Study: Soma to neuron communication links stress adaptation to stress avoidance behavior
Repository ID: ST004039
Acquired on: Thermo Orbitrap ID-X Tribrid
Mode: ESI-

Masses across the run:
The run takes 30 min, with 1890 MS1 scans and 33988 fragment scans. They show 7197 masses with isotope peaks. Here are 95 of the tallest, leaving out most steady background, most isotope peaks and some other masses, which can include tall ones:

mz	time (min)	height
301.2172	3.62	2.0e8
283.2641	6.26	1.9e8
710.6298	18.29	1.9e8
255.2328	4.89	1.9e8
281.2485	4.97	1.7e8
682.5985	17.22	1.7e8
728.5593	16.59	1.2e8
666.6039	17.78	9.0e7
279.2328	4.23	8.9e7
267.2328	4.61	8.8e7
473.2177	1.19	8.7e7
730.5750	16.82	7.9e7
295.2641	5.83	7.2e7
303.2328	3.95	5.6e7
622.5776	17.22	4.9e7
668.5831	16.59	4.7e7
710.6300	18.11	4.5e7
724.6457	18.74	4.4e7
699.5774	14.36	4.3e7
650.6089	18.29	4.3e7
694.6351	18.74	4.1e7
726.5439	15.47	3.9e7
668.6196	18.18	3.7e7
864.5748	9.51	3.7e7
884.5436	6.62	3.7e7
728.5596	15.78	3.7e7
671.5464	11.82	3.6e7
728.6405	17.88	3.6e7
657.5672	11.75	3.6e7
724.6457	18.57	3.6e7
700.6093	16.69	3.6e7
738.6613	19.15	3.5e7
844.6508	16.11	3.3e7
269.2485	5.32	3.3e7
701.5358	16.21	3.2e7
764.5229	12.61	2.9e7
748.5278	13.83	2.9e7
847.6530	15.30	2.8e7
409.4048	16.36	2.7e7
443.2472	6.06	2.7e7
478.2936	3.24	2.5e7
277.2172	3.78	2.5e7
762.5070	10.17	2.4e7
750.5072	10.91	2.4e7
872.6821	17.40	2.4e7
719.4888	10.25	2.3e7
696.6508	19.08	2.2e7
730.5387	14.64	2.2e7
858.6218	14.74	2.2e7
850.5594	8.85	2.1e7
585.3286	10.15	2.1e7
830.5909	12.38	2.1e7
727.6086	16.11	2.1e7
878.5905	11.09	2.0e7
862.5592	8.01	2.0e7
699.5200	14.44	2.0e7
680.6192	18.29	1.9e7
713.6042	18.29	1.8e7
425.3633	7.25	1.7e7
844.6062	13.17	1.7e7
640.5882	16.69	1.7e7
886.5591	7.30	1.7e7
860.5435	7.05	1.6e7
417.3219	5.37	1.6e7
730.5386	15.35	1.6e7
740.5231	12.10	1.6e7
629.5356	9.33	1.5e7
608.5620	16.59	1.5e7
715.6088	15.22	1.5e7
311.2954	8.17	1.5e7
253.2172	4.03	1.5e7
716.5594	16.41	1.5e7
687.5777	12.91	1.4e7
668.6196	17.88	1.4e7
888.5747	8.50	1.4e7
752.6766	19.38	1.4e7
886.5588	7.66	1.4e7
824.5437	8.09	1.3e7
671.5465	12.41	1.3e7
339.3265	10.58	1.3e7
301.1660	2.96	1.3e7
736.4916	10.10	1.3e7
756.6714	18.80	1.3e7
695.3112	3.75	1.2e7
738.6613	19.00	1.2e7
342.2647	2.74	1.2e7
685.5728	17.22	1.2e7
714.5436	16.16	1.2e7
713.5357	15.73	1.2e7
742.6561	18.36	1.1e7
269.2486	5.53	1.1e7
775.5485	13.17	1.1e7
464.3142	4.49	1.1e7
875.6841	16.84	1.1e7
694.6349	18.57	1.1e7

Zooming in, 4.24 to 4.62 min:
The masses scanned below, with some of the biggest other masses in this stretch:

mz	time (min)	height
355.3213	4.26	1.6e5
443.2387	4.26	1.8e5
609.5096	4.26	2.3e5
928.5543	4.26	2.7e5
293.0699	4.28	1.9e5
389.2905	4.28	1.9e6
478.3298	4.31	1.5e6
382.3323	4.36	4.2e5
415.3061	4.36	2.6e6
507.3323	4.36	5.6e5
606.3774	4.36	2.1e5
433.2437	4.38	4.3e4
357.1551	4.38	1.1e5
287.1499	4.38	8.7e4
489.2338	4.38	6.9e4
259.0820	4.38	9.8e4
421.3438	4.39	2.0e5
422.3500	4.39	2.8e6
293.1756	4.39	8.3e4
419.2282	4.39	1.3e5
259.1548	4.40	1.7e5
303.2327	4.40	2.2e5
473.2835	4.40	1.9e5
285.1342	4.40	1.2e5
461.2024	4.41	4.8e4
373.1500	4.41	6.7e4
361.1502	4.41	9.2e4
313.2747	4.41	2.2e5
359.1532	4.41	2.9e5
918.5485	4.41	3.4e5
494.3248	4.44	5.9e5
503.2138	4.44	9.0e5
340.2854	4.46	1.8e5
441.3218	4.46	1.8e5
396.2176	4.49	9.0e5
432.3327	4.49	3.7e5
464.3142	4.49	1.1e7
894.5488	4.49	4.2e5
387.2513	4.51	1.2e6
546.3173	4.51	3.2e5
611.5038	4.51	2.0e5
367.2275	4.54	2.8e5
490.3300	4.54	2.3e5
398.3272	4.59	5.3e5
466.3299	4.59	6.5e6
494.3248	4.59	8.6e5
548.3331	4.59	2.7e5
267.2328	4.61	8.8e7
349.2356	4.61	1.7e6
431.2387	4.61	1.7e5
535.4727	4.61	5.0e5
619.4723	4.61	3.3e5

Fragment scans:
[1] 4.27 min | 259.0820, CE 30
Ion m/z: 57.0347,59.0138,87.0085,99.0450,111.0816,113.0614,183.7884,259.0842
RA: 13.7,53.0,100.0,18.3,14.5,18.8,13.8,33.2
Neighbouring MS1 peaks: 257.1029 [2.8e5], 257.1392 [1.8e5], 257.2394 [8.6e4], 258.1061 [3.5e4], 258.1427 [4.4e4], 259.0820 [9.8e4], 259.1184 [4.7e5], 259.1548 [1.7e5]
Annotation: Ion formula C11H15O7-; adduct and structure open. (p = 0.99)

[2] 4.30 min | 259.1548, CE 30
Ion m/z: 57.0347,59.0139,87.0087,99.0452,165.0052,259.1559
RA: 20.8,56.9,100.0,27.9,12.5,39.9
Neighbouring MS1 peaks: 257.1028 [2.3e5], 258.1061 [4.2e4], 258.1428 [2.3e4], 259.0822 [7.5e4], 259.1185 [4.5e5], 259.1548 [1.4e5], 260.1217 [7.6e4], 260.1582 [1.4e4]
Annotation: Ion formula C13H23O5-; adduct and structure open. (p = 1.00)

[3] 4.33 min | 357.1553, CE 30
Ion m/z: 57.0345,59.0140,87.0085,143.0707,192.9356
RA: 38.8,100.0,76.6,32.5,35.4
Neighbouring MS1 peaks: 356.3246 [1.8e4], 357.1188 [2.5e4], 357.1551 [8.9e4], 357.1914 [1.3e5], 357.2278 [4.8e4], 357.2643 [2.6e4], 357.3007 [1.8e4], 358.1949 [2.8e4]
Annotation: Ion formula probably C17H25O8-. (p = 0.55) The spectrum may be mixed.

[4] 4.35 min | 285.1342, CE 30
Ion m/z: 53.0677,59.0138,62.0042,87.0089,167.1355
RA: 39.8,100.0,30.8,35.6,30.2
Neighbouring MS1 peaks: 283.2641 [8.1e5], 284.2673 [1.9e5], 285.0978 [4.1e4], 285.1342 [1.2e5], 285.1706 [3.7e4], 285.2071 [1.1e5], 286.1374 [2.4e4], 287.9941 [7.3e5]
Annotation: Ion formula probably C14H21O6-. (p = 0.86) The spectrum may be mixed.

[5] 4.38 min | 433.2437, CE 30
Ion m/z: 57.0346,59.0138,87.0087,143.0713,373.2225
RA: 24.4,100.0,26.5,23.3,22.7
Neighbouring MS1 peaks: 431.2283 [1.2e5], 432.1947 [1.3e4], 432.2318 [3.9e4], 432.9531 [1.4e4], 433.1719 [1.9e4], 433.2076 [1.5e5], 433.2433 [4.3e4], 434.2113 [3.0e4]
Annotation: Ion formula probably C21H37O9-. (p = 0.76) The spectrum may be mixed.

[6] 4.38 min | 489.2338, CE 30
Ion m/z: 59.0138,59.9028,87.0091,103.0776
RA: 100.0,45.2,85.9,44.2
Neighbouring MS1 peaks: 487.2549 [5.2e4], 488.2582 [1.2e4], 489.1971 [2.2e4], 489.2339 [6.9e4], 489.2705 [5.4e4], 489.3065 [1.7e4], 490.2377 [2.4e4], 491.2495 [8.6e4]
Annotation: Ion formula probably C23H37O11-. This ion alone may not settle the call. (p = 0.70) The spectrum may be mixed.

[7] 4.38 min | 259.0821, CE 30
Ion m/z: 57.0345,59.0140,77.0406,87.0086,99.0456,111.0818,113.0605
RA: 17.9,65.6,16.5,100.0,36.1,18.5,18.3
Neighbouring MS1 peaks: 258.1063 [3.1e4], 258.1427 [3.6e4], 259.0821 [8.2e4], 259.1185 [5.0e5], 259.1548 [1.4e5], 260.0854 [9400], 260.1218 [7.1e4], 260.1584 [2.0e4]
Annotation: Ion formula C11H15O7-; adduct and structure open. (p = 0.99)

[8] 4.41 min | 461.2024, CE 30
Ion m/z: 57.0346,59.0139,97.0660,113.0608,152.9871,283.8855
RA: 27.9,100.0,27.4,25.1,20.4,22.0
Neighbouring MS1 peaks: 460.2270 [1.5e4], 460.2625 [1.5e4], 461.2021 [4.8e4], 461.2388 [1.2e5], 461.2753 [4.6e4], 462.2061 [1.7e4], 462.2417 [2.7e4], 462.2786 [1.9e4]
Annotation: Ion formula C21H33O11-; adduct and structure open. This scan alone may not settle the call. (p = 0.97) The spectrum may be mixed.

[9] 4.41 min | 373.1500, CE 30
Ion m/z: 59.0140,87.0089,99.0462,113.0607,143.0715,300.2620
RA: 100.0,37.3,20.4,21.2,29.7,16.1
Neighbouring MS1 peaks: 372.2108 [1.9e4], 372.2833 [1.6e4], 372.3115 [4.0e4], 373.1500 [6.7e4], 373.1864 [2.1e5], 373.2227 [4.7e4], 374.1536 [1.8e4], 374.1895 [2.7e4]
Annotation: Ion formula probably C17H25O9-. This scan alone may not settle the call. (p = 0.89) The spectrum may be mixed.

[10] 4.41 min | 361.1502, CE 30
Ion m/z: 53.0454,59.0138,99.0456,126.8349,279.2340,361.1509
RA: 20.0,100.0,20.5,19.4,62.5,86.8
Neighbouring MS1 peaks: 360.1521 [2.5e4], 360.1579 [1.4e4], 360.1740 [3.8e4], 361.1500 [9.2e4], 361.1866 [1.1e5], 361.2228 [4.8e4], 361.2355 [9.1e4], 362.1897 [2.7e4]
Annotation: Ion formula probably C16H25O9-. (p = 0.65) The spectrum may be mixed.

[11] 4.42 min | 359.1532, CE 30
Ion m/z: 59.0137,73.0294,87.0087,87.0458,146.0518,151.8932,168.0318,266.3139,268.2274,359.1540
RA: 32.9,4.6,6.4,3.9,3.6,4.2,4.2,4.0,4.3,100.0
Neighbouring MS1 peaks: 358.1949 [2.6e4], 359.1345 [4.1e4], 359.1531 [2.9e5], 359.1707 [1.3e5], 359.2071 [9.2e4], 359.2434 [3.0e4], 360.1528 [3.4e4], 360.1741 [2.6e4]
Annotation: Formula candidates: C17H27O6S-, score 0.27. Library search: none. The spectrum may be mixed.

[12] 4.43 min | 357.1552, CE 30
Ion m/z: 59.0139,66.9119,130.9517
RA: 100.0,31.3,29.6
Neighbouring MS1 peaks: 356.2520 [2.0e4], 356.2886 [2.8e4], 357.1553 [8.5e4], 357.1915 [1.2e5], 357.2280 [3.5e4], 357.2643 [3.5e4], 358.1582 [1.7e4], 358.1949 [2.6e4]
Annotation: Ion formula probably C17H25O8-. (p = 0.64) The spectrum may be mixed.

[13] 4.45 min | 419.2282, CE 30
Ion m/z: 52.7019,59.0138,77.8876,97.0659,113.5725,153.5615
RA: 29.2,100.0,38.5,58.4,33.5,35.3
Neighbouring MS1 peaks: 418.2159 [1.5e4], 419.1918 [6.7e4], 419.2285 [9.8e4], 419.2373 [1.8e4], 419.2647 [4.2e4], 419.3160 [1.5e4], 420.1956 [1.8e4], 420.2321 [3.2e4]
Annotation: Ion formula probably C20H35O9-. (p = 0.86) The spectrum may be mixed.

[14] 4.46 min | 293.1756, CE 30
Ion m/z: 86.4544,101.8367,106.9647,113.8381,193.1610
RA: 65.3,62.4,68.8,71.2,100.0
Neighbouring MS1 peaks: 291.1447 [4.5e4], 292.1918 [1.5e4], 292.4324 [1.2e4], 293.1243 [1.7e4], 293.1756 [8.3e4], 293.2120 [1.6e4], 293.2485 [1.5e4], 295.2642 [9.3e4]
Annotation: Ion formula probably C17H25O4-. Some main peaks are unassigned, so the spectrum may be mixed.

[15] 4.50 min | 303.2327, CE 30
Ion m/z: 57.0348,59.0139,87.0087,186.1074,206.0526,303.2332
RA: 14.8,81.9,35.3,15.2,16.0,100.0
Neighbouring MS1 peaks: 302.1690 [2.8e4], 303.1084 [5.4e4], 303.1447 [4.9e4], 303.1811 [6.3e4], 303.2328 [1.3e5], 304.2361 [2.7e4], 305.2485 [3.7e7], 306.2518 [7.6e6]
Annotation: Ion formula probably C20H31O2-. (p = 0.68) The spectrum may be mixed.

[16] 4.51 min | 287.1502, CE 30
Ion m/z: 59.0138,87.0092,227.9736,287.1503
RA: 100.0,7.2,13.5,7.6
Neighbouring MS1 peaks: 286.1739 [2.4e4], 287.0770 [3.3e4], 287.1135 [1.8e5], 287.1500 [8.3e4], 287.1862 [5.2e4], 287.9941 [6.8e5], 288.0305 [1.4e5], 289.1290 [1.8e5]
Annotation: Ion formula probably C14H23O6-. (p = 0.62) The spectrum may be mixed.

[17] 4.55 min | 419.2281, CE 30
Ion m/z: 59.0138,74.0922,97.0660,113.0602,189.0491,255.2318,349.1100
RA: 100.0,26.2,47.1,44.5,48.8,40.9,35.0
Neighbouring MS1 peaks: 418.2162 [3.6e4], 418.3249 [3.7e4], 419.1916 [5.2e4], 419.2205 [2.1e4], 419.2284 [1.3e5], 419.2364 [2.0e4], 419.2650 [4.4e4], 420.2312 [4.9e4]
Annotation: Ion formula C20H35O9-; adduct and structure open. This scan alone may not settle the call. (p = 0.92) The spectrum may be mixed.

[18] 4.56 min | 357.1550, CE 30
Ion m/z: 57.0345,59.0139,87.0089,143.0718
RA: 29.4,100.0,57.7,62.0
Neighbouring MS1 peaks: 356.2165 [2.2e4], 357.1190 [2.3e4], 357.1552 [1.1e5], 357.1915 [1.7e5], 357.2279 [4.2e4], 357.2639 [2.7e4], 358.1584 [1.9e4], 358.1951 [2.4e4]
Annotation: Ion formula probably C17H25O8-. (p = 0.55) The spectrum may be mixed.

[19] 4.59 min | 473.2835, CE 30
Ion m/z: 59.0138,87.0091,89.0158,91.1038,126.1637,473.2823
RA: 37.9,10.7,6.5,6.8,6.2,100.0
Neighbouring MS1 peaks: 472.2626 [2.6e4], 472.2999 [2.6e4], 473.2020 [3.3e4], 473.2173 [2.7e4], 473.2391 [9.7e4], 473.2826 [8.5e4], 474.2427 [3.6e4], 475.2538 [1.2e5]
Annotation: No formula scored well. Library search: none. The spectrum may be mixed.

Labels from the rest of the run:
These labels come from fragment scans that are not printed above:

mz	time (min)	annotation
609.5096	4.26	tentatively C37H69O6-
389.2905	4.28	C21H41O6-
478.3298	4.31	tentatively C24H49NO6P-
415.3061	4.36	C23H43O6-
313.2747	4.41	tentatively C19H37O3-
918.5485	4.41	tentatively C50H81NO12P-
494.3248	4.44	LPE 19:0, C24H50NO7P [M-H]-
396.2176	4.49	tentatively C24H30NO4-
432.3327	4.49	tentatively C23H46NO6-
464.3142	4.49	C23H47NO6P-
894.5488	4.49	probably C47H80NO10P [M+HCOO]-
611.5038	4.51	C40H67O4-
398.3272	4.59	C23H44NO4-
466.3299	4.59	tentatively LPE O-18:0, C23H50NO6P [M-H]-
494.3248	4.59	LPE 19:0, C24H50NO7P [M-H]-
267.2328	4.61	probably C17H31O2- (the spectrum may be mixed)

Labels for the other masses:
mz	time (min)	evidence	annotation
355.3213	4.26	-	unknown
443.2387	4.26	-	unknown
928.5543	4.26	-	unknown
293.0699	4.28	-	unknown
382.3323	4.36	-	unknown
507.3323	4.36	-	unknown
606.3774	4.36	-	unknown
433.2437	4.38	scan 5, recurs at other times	tentatively C21H37O9- (the spectrum may be mixed) (perhaps background, or a peak's tail)
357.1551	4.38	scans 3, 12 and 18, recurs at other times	tentatively C17H25O8- (the spectrum may be mixed) (perhaps background, or a peak's tail)
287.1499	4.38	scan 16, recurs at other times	tentatively C14H23O6- (the spectrum may be mixed) (perhaps background, or a peak's tail)
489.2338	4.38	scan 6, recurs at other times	tentatively C23H37O11- (the spectrum may be mixed) (perhaps background, or a peak's tail)
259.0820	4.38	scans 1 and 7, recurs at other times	C11H15O7- (perhaps background, or a peak's tail)
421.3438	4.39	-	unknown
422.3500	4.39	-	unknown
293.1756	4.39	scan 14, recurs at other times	tentatively C17H25O4- (the spectrum may be mixed) (perhaps background, or a peak's tail)
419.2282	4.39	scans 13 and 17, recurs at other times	tentatively C20H35O9- (the spectrum may be mixed) (perhaps background, or a peak's tail)
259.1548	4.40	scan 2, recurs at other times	C13H23O5- (perhaps background, or a peak's tail)
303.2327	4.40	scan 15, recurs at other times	tentatively C20H31O2- (the spectrum may be mixed) (perhaps background, or a peak's tail)
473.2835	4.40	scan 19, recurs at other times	unknown (perhaps background, or a peak's tail)
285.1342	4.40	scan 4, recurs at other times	tentatively C14H21O6- (the spectrum may be mixed) (perhaps background, or a peak's tail)
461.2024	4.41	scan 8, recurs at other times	probably C21H33O11- (the spectrum may be mixed) (perhaps background, or a peak's tail)
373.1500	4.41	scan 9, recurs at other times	tentatively C17H25O9- (the spectrum may be mixed) (perhaps background, or a peak's tail)
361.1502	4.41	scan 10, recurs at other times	tentatively C16H25O9- (the spectrum may be mixed) (perhaps background, or a peak's tail)
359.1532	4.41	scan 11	unknown
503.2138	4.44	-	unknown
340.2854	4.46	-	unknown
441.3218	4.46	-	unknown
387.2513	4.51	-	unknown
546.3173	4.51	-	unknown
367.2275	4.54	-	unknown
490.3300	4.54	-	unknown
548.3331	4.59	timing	probably [M-H+CH3COONa]- of the molecule that gives 466.3299 (tentatively LPE O-18:0)
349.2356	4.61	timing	probably [M-H+CH3COONa]- of the molecule that gives 267.2328 (C17H32O2)
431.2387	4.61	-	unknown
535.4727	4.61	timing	probably [2M-H]- of the molecule that gives 267.2328 (C17H32O2)
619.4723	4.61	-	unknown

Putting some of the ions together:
- At 4.59 min, 2 masses probably come from one molecule, tentatively LPE O-18:0 (C23H50NO6P): 466.3299 [M-H]- and 548.3331 [M-H+CH3COONa]-.
- At 4.61 min, 3 masses probably come from one molecule, C17H32O2: 267.2328 [M-H]-, 349.2356 [M-H+CH3COONa]- and 535.4727 [2M-H]-.